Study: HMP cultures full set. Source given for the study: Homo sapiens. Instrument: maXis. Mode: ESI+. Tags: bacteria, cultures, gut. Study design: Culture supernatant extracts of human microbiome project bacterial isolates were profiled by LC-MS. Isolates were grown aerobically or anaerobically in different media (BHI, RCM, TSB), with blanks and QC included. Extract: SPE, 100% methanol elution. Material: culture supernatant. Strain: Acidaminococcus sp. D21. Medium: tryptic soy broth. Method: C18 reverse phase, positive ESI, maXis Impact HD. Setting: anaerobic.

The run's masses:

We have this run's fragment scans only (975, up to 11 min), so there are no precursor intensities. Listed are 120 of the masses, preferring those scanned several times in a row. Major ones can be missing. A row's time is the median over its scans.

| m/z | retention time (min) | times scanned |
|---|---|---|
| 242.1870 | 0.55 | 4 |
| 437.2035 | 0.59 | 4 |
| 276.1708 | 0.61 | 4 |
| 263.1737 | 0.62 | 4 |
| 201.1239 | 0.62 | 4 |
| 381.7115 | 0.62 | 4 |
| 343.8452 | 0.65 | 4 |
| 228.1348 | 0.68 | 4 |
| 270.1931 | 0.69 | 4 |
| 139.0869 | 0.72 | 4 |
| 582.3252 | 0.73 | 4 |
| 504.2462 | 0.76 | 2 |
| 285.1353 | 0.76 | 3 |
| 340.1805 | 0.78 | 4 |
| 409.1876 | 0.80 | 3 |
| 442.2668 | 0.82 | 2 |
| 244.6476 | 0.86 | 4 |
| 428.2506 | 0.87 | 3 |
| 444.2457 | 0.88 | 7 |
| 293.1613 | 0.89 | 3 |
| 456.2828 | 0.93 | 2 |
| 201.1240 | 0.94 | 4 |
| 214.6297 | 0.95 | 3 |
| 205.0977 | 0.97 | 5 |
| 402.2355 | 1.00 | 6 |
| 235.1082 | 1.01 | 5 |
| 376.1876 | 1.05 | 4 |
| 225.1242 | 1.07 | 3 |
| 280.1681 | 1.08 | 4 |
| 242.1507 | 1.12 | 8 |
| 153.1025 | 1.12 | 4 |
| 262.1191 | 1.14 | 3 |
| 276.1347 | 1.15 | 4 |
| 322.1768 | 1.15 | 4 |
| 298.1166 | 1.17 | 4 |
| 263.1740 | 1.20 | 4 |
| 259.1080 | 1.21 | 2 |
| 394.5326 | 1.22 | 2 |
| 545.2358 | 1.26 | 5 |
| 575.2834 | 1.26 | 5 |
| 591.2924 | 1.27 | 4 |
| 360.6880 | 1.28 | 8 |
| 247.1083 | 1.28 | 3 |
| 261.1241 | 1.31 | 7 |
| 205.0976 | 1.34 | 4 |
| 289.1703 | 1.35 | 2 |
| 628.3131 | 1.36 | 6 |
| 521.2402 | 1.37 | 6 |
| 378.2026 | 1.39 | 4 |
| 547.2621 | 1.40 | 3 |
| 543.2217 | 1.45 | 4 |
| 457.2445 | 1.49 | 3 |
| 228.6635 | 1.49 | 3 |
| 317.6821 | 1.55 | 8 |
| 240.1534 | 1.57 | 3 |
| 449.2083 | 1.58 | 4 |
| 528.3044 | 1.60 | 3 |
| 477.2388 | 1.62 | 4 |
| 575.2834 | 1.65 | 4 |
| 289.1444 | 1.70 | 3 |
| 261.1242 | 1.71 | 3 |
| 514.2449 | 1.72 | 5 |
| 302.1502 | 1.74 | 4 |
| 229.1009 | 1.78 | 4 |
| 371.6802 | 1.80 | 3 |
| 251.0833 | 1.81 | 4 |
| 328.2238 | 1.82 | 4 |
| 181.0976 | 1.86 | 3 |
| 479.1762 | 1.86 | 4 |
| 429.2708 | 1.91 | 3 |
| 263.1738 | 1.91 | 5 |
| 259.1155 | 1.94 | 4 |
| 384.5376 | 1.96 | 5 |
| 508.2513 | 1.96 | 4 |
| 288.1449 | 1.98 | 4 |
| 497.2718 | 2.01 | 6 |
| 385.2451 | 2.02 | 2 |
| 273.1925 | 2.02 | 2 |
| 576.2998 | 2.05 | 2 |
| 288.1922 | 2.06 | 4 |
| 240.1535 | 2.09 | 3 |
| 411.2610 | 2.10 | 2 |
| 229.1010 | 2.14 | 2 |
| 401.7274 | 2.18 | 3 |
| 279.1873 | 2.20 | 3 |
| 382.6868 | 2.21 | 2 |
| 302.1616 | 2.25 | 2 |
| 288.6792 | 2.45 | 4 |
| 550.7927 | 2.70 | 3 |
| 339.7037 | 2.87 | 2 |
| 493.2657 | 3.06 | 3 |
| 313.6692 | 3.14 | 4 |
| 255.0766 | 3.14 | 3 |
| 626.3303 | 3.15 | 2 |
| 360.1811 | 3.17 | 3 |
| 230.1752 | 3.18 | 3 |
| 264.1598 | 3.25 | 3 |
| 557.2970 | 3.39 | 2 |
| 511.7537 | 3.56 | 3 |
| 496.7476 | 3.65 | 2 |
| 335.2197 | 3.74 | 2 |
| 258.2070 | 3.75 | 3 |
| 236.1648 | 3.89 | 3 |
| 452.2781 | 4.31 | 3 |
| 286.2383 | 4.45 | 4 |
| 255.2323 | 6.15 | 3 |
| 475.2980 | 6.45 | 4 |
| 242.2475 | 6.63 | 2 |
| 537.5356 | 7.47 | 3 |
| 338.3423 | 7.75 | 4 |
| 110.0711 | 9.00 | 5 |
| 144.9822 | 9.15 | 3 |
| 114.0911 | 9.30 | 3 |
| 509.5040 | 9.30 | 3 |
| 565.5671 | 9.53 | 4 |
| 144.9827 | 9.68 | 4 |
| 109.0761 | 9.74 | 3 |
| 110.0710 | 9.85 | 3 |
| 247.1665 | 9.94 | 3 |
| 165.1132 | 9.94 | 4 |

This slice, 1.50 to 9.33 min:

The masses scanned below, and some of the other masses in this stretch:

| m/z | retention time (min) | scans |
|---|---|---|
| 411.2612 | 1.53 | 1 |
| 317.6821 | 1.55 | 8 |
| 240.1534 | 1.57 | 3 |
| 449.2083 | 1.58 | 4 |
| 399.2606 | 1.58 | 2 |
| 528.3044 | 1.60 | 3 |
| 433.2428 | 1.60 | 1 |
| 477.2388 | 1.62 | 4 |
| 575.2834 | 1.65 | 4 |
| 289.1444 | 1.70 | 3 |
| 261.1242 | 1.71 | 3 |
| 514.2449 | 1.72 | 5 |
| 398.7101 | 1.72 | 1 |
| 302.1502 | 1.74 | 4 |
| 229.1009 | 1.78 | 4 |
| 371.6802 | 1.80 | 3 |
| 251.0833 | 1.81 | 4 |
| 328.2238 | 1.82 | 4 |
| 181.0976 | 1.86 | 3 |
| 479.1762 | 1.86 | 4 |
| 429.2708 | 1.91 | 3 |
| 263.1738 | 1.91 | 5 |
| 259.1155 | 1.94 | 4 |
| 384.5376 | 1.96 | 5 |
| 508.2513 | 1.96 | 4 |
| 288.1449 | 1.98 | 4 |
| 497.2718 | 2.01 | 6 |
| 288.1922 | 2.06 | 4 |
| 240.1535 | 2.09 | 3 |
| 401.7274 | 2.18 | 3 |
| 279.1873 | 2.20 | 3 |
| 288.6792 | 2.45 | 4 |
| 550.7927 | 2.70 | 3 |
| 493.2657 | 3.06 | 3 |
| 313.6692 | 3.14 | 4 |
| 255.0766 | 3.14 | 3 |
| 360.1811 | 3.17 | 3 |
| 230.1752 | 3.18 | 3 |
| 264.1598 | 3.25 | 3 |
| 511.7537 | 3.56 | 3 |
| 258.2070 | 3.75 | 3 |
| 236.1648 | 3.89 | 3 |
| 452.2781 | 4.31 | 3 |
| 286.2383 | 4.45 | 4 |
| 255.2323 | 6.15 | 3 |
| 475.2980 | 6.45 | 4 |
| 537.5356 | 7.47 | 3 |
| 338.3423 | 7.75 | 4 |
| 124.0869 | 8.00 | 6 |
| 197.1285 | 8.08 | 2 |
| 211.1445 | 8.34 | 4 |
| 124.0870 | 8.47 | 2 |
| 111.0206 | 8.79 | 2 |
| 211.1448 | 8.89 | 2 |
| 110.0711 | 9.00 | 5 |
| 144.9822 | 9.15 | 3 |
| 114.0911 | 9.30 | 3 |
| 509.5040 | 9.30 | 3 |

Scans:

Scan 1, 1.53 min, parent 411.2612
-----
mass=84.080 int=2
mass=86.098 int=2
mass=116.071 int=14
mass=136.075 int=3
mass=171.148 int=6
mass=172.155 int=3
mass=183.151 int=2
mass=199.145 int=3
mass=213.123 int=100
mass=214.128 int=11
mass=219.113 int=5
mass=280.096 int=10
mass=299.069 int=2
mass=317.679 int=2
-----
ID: Likely CC(C)C(N)C(=O)NC(C(=O)N1CCCC1C(=O)N1CCCC1C(=O)O)C(C)C or a close isomer (C20H34N4O5, [M+H]+). Likely class: Polypeptides.
Annotated peaks:
m/z 219.113 C12H15N2O2+
m/z 213.123 C10H17N2O3+
m/z 116.071 C5H10NO2+

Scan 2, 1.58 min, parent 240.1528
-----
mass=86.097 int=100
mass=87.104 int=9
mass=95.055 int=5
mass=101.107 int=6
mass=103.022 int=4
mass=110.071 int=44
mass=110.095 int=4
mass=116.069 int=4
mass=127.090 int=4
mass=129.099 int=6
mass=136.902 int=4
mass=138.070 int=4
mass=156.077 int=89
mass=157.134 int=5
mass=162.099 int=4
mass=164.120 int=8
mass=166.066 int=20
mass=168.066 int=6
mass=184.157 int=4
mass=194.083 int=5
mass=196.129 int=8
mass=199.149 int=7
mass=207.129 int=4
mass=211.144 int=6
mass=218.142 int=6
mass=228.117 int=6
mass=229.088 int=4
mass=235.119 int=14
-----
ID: Fragments with one fitting formula: 101.107 C5H13N2+, 86.097 C5H12N+. Possible markers: 86.097 (leucine or isoleucine immonium). No confident formula. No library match.

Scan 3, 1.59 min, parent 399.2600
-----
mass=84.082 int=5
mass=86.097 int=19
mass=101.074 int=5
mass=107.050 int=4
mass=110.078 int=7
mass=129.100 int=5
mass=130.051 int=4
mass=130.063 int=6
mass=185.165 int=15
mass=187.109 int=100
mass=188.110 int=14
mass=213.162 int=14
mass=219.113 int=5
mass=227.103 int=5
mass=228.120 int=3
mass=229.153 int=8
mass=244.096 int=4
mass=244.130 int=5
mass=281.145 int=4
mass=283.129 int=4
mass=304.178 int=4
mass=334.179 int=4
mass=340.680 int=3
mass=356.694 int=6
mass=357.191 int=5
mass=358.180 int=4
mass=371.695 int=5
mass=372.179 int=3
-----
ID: C19H35N4O5+; most likely C19H34N4O5 as [M+H]+. No structure assigned.
Annotated peaks:
m/z 244.130 C10H18N3O4+
m/z 227.103 C10H15N2O4+
m/z 219.113 C12H15N2O2+
m/z 213.162 C11H21N2O2+
m/z 187.109 C8H15N2O3+
m/z 185.165 C10H21N2O+
m/z 86.097 C5H12N+
m/z 84.082 C5H10N+

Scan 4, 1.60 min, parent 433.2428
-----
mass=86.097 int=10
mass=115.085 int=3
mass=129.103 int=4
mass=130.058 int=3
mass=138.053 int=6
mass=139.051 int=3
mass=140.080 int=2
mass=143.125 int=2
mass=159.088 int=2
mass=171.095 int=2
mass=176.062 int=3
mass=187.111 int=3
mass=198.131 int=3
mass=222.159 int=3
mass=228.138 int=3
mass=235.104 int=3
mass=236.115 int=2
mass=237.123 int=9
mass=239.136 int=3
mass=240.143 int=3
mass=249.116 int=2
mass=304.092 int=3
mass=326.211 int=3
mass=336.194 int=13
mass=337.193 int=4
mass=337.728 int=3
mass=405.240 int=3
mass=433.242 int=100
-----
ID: Appears at about the same time as scan 1, and the two masses fit one molecule, C20H34N4O5, as [M+H]+ there and [M+Na]+ here. So this ion is probably C20H34N4NaO5+.
Annotated peaks:
m/z 433.242 C20H34N4NaO5+ (precursor)
m/z 326.211 C19H29NNaO2+
m/z 304.092 C12H15N3NaO5+
m/z 249.116 C6H18N4NaO5+
m/z 235.104 C7H15N4O5+
m/z 187.111 C13H15O+
m/z 176.062 C14H8+•
m/z 159.088 C5H11N4O2+
m/z 140.080 C4H11N3NaO+
m/z 138.053 C5H9NNaO2+
m/z 129.103 C6H13N2O+
m/z 86.097 C5H12N+

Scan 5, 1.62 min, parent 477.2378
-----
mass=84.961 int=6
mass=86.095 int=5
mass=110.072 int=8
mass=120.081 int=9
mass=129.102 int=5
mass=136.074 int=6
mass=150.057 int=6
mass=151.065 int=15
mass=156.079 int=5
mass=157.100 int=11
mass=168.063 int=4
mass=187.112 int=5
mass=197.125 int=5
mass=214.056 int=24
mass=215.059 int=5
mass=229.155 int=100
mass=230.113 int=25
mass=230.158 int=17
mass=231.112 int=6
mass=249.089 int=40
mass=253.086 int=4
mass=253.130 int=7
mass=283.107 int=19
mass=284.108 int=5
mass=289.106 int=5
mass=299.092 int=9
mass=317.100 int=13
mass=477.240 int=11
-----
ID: C20H37N4O7S+; most likely C20H36N4O7S as [M+H]+. No structure assigned.
Annotated peaks:
m/z 477.240 C20H37N4O7S+ (precursor)
m/z 299.092 C9H19N2O7S+
m/z 283.107 C8H19N4O5S+
m/z 231.112 C13H15N2O2+
m/z 230.113 C9H16N3O4+
m/z 229.155 C11H21N2O3+
m/z 197.125 C5H17N4O4+
m/z 187.112 C13H15O+
m/z 129.102 C6H13N2O+
m/z 120.081 C8H10N+
m/z 110.072 C5H8N3+

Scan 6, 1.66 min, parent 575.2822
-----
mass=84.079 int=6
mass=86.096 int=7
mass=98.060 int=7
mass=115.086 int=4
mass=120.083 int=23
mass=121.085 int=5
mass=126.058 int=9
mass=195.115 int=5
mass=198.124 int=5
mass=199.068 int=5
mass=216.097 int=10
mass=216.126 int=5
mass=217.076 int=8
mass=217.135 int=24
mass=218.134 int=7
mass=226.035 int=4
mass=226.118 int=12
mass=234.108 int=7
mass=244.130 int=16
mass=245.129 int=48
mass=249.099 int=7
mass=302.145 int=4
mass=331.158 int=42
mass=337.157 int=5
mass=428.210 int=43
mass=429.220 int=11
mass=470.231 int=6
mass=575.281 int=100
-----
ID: Likely NC(=O)CCC(NC(=O)C1CCCN1C(=O)C1CCCN1C(=O)C(N)Cc1ccccc1)C(=O)NC(CO)C(=O)O or a close isomer (C27H38N6O8, [M+H]+). Likely class: Polypeptides.
Annotated peaks:
m/z 575.281 C27H39N6O8+ (precursor)
m/z 470.231 C25H32N3O6+
m/z 331.158 C8H23N6O8+
m/z 302.145 C11H20N5O5+
m/z 245.129 C14H17N2O2+
m/z 244.130 C10H18N3O4+
m/z 234.108 C8H16N3O5+
m/z 226.118 C10H16N3O3+
m/z 217.135 C13H17N2O+
m/z 217.076 C15H9N2+
m/z 216.097 C8H14N3O4+
m/z 198.124 C9H16N3O2+
m/z 115.086 C5H11N2O+
m/z 98.060 C5H8NO+
m/z 86.096 C5H12N+

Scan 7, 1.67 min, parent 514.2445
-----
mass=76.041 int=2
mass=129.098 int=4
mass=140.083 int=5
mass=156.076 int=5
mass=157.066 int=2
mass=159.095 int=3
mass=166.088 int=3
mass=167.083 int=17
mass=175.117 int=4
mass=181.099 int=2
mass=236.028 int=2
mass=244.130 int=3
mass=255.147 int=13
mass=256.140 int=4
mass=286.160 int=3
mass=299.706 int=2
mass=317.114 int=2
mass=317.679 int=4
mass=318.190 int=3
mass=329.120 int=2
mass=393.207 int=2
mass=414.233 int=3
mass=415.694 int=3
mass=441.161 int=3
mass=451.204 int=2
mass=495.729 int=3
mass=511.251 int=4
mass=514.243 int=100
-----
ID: C21H36N7O6S+; most likely C21H35N7O6S as [M+H]+. No structure assigned. This scan alone may not settle the call.
Annotated peaks:
m/z 514.243 C21H36N7O6S+ (precursor)
m/z 414.233 C18H32N5O6+
m/z 317.114 C16H17N2O5+
m/z 256.140 C10H18N5O3+
m/z 255.147 C11H19N4O3+
m/z 181.099 C9H13N2O2+
m/z 167.083 C8H11N2O2+
m/z 159.095 C7H15N2S+
m/z 157.066 C11H9O+
m/z 156.076 C6H10N3O2+
m/z 140.083 C6H10N3O+

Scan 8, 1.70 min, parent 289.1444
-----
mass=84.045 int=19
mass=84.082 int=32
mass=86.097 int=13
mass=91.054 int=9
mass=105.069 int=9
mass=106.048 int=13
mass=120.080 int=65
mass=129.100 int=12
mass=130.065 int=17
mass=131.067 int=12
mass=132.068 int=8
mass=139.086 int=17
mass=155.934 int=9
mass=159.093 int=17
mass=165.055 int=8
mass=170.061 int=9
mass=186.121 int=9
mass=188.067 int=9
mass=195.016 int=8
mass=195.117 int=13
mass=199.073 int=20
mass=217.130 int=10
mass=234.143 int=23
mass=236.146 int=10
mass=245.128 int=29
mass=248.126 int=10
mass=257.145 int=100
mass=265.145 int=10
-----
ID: Fragments with one fitting formula: 130.065 C9H8N+, 91.054 C7H7+, 86.097 C5H12N+, 84.082 C5H10N+, 84.045 C4H6NO+. Possible markers: 130.065 (indole methylene), 84.082 (lysine or pipecolate immonium), 84.045 (glutamate or glutamine fragment). No confident formula. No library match.

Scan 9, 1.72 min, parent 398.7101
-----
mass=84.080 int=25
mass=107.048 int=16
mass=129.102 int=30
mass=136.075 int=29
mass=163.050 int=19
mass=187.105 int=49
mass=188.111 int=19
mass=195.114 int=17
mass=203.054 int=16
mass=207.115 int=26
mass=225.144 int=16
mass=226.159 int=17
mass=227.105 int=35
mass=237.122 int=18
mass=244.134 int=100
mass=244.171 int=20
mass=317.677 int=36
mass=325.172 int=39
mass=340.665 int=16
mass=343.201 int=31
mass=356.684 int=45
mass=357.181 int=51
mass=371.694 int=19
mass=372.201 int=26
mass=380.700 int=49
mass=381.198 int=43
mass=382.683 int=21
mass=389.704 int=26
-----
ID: Mass differences fit H2O to 380.700. Fragments with one fitting formula: 84.080 C5H10N+. Possible markers: 84.080 (lysine or pipecolate immonium). No confident formula. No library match.

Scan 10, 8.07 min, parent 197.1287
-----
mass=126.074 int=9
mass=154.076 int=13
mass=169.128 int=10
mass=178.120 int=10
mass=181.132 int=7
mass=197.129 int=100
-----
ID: C10H17N2O2+; most likely C10H16N2O2 as [M+H]+. No structure assigned.

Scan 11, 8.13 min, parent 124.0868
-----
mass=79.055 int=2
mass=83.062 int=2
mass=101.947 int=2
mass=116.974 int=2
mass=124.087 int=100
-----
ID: Ion formula C6H10N3+; adduct and structure open.

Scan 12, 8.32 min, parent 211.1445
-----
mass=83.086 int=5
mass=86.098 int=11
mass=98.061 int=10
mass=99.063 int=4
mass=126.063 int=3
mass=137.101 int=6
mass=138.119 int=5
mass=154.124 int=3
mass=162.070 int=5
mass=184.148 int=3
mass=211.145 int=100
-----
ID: C11H19N2O2+; most likely C11H18N2O2 as [M+H]+. No structure assigned.

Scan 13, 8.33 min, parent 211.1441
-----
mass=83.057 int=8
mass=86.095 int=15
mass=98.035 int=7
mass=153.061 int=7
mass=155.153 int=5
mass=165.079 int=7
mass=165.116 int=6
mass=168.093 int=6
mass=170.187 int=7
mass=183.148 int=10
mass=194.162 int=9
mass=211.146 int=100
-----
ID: C11H19N2O2+; most likely C11H18N2O2 as [M+H]+. No structure assigned.

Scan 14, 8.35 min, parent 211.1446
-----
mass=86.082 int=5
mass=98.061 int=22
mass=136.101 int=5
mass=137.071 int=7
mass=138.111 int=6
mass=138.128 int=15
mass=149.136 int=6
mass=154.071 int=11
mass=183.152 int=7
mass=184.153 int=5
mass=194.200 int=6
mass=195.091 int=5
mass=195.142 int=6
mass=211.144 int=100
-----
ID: [M+H]+ of C11H18N2O2; a weak lead is Cyclo(proline-leucine), CC(C)CC1NC(=O)C2CCCN2C1=O or something close to it.

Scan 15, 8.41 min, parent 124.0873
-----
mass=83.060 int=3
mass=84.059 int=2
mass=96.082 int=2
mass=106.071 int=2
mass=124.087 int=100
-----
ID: Ion formula C6H10N3+; adduct and structure open.

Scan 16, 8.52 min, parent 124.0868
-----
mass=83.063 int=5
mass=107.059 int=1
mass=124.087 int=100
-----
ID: Best ion formula, uncertain: C6H10N3+. This scan alone may not settle the call.

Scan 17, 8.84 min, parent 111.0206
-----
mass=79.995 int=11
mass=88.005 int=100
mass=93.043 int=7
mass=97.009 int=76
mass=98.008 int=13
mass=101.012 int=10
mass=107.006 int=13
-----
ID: Best ion formula, uncertain: C2H8O3P+. This scan alone may not settle the call. Much of the strong signal is not assigned to this ion.

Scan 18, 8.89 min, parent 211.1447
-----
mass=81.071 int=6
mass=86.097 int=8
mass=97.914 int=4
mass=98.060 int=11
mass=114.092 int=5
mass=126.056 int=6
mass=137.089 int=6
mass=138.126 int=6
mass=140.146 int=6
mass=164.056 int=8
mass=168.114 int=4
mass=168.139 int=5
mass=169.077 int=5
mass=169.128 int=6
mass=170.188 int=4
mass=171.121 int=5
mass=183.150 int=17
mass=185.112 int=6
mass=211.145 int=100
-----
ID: C11H19N2O2+; most likely C11H18N2O2 as [M+H]+. No structure assigned. Likely class: Carboxylic acids and derivatives.
Annotated peaks:
m/z 211.145 C11H19N2O2+ (precursor)
m/z 183.150 C10H19N2O+ (CO lost)
m/z 168.139 C10H18NO+ (HNCO lost)
m/z 126.056 C6H8NO2+ (C5H11N lost)
m/z 114.092 C6H12NO+ (C5H7NO lost)
m/z 98.060 C5H8NO+
m/z 86.097 C5H12N+
m/z 81.071 C6H9+
Possible structures for C11H18N2O2 [M+H]+ (probability):
0.43 Cyclo(proline-leucine), CC(C)CC1NC(=O)C2CCCN2C1=O
0.04 CCCCC1NC(=O)C2CCCN2C1=O
0.53 other

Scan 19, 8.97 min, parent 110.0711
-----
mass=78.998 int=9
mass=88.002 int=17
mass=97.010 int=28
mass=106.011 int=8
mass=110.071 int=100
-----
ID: C5H8N3+; most likely C5H7N3 as [M+H]+. No structure assigned.

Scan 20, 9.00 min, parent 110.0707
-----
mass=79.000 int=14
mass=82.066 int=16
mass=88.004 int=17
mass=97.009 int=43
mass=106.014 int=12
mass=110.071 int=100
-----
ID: C5H8N3+; most likely C5H7N3 as [M+H]+. No structure assigned.

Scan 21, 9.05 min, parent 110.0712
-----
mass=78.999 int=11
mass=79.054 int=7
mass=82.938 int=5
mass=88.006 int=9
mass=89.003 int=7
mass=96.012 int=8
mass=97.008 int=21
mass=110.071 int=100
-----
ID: Ion formula C5H8N3+; adduct and structure open. This scan alone may not settle the call.

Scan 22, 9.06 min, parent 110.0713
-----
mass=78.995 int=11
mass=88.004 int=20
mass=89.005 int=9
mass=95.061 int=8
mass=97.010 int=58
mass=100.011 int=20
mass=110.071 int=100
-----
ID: Ion formula C5H8N3+; adduct and structure open. This scan alone may not settle the call.

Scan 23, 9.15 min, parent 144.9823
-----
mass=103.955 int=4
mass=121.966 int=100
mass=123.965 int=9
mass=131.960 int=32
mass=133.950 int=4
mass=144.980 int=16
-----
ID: Likely inorganic or metal-containing ion.

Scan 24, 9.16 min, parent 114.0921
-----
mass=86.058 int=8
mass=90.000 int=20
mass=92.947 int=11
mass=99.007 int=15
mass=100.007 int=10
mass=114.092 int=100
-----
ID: Best ion formula, uncertain: C6H12NO+. This scan alone may not settle the call.

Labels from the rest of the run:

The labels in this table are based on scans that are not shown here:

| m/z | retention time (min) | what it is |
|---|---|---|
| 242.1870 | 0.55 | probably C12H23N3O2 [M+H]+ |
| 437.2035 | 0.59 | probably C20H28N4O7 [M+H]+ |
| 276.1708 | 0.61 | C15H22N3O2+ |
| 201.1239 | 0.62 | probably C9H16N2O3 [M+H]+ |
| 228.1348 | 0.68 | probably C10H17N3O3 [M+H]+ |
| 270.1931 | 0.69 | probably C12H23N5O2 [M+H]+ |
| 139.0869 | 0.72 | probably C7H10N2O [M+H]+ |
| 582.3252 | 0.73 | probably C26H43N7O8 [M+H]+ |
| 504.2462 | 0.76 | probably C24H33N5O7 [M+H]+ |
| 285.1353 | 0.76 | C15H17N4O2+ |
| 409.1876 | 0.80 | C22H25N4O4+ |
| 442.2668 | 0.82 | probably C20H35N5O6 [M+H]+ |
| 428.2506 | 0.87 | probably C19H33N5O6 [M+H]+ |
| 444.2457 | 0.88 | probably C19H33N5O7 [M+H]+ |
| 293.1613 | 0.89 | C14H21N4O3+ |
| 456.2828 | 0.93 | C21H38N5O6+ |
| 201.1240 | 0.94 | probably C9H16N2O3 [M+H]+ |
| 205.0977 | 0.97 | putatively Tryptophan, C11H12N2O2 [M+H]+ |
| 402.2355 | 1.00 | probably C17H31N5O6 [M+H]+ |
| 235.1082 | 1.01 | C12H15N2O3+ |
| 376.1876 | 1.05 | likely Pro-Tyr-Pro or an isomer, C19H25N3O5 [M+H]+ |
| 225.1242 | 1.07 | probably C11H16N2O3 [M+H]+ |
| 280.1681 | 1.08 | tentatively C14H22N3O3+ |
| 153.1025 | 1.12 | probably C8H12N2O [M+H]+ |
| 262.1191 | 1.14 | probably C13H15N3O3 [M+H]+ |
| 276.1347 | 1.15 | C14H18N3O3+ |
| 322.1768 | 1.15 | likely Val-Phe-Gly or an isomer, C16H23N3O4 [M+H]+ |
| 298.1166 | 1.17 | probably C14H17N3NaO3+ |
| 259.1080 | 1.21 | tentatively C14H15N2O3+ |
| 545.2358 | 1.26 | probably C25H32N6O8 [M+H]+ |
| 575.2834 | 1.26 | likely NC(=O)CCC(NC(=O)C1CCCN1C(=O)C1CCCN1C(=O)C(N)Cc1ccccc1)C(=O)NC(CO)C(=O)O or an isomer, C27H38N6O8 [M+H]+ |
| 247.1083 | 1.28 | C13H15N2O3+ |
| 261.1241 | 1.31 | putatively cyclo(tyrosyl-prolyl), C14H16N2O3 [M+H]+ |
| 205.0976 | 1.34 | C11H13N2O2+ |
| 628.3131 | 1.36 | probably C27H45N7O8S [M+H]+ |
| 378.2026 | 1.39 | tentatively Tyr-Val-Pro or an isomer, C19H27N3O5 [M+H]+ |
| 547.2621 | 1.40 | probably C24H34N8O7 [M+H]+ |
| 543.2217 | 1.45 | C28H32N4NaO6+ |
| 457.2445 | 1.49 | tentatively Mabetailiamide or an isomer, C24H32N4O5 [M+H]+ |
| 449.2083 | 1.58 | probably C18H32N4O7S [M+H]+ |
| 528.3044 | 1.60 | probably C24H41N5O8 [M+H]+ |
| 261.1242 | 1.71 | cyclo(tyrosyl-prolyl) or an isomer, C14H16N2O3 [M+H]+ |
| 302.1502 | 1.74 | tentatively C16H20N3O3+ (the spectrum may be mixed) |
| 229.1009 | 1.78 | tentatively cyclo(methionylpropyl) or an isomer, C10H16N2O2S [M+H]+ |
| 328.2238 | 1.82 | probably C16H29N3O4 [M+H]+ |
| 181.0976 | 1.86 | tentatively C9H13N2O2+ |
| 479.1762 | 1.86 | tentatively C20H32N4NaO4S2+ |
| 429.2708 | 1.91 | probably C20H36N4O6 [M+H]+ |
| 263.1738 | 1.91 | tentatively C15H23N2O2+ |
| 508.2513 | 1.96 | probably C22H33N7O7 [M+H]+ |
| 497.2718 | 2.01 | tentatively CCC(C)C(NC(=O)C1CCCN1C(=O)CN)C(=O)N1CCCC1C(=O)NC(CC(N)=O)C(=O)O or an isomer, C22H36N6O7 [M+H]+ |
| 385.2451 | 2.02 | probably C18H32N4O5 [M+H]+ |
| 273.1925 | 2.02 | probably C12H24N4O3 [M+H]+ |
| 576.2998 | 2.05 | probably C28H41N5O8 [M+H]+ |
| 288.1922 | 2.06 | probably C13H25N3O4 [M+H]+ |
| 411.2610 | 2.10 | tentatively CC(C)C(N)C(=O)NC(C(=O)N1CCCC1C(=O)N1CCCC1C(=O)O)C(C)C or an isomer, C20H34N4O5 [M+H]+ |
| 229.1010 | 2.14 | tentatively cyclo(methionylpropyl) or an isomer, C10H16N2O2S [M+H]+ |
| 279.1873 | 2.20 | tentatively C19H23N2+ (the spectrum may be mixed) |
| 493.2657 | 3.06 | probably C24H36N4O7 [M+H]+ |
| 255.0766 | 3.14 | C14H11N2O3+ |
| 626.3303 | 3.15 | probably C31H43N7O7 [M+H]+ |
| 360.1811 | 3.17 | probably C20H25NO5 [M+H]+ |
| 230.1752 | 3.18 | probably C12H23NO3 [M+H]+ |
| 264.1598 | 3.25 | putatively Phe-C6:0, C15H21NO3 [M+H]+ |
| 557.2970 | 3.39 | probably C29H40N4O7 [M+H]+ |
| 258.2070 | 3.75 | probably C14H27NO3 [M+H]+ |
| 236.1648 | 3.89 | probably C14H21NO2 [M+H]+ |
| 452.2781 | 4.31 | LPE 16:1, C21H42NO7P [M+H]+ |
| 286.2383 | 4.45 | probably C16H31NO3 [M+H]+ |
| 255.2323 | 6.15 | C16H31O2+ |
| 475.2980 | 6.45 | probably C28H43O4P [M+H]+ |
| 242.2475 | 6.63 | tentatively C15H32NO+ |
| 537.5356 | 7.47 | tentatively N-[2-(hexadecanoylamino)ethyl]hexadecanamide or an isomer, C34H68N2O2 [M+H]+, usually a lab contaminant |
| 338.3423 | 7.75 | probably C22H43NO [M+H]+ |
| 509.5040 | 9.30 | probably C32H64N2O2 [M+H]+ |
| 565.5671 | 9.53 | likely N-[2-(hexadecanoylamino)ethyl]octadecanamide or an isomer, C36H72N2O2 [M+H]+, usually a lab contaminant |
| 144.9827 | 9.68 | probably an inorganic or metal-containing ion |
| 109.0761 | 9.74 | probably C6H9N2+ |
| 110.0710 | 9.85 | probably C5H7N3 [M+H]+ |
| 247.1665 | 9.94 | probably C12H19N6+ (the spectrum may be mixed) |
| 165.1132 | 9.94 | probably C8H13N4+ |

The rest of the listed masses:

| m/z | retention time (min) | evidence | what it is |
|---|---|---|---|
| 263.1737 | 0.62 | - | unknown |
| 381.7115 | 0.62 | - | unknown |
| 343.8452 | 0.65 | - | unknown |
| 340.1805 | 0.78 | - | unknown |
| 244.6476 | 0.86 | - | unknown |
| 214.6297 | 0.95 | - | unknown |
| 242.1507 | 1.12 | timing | probably [M+NH4]+ of the molecule that gives 225.1242 (C11H16N2O3) |
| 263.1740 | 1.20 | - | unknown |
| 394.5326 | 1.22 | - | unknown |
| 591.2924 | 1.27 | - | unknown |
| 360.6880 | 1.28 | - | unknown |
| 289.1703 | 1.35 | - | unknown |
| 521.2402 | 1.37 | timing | probably [2M+H]+ of the molecule that gives 261.1241 (putatively cyclo(tyrosyl-prolyl)) |
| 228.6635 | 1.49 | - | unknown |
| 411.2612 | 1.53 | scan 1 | likely CC(C)C(N)C(=O)NC(C(=O)N1CCCC1C(=O)N1CCCC1C(=O)O)C(C)C or an isomer, C20H34N4O5 [M+H]+ |
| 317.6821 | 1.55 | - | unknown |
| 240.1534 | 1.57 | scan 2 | unknown |
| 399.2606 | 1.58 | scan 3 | probably C19H34N4O5 [M+H]+ |
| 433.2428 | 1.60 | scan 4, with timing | probably [M+Na]+ of the molecule that gives 411.2612 (C20H34N4O5) |
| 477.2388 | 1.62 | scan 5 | probably C20H36N4O7S [M+H]+ |
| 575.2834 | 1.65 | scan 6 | likely NC(=O)CCC(NC(=O)C1CCCN1C(=O)C1CCCN1C(=O)C(N)Cc1ccccc1)C(=O)NC(CO)C(=O)O or an isomer, C27H38N6O8 [M+H]+ |
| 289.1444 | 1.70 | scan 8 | unknown |
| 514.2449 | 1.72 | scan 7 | probably C21H35N7O6S [M+H]+ |
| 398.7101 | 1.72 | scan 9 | unknown |
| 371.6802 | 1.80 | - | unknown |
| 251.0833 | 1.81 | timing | probably [M+Na]+ of the molecule that gives 229.1009 (tentatively cyclo(methionylpropyl) or an isomer) |
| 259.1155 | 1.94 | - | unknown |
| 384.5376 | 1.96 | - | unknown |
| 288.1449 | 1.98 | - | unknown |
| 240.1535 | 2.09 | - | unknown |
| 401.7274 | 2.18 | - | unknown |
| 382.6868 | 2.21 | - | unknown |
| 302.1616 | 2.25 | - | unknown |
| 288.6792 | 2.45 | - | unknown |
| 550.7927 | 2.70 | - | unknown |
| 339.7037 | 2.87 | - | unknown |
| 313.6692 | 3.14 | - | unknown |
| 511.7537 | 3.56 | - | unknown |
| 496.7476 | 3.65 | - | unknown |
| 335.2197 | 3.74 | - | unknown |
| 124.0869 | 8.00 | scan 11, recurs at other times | probably C6H10N3+ (perhaps background, or a peak's tail) |
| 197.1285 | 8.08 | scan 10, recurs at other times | probably C10H16N2O2 [M+H]+ (perhaps background, or a peak's tail) |
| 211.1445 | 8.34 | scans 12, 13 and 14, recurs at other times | tentatively Cyclo(proline-leucine) or an isomer, C11H18N2O2 [M+H]+ (perhaps background, or a peak's tail) |
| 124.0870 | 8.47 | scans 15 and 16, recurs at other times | probably C6H10N3+ (perhaps background, or a peak's tail) |
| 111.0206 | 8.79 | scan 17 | tentatively C2H8O3P+ (the spectrum may be mixed) |
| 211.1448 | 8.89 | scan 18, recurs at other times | probably C11H18N2O2 [M+H]+ (perhaps background, or a peak's tail) |
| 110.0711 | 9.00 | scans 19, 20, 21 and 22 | probably C5H7N3 [M+H]+ |
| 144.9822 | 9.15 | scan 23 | probably an inorganic or metal-containing ion |
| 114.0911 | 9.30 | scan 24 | tentatively C6H12NO+ |

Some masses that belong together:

- At 1.07 min, 2 masses probably come from one molecule, C11H16N2O3: 225.1242 [M+H]+ and 242.1507 [M+NH4]+.
- At 1.31 min, 2 masses probably come from one molecule, putatively cyclo(tyrosyl-prolyl) (C14H16N2O3): 261.1241 [M+H]+ and 521.2402 [2M+H]+.
- At 1.53 min, 2 masses probably come from one molecule, likely CC(C)C(N)C(=O)NC(C(=O)N1CCCC1C(=O)N1CCCC1C(=O)O)C(C)C or an isomer (C20H34N4O5): 411.2612 [M+H]+ and 433.2428 [M+Na]+.
- At 1.78 min, 2 masses probably come from one molecule, tentatively cyclo(methionylpropyl) or an isomer (C10H16N2O2S): 229.1009 [M+H]+ and 251.0833 [M+Na]+.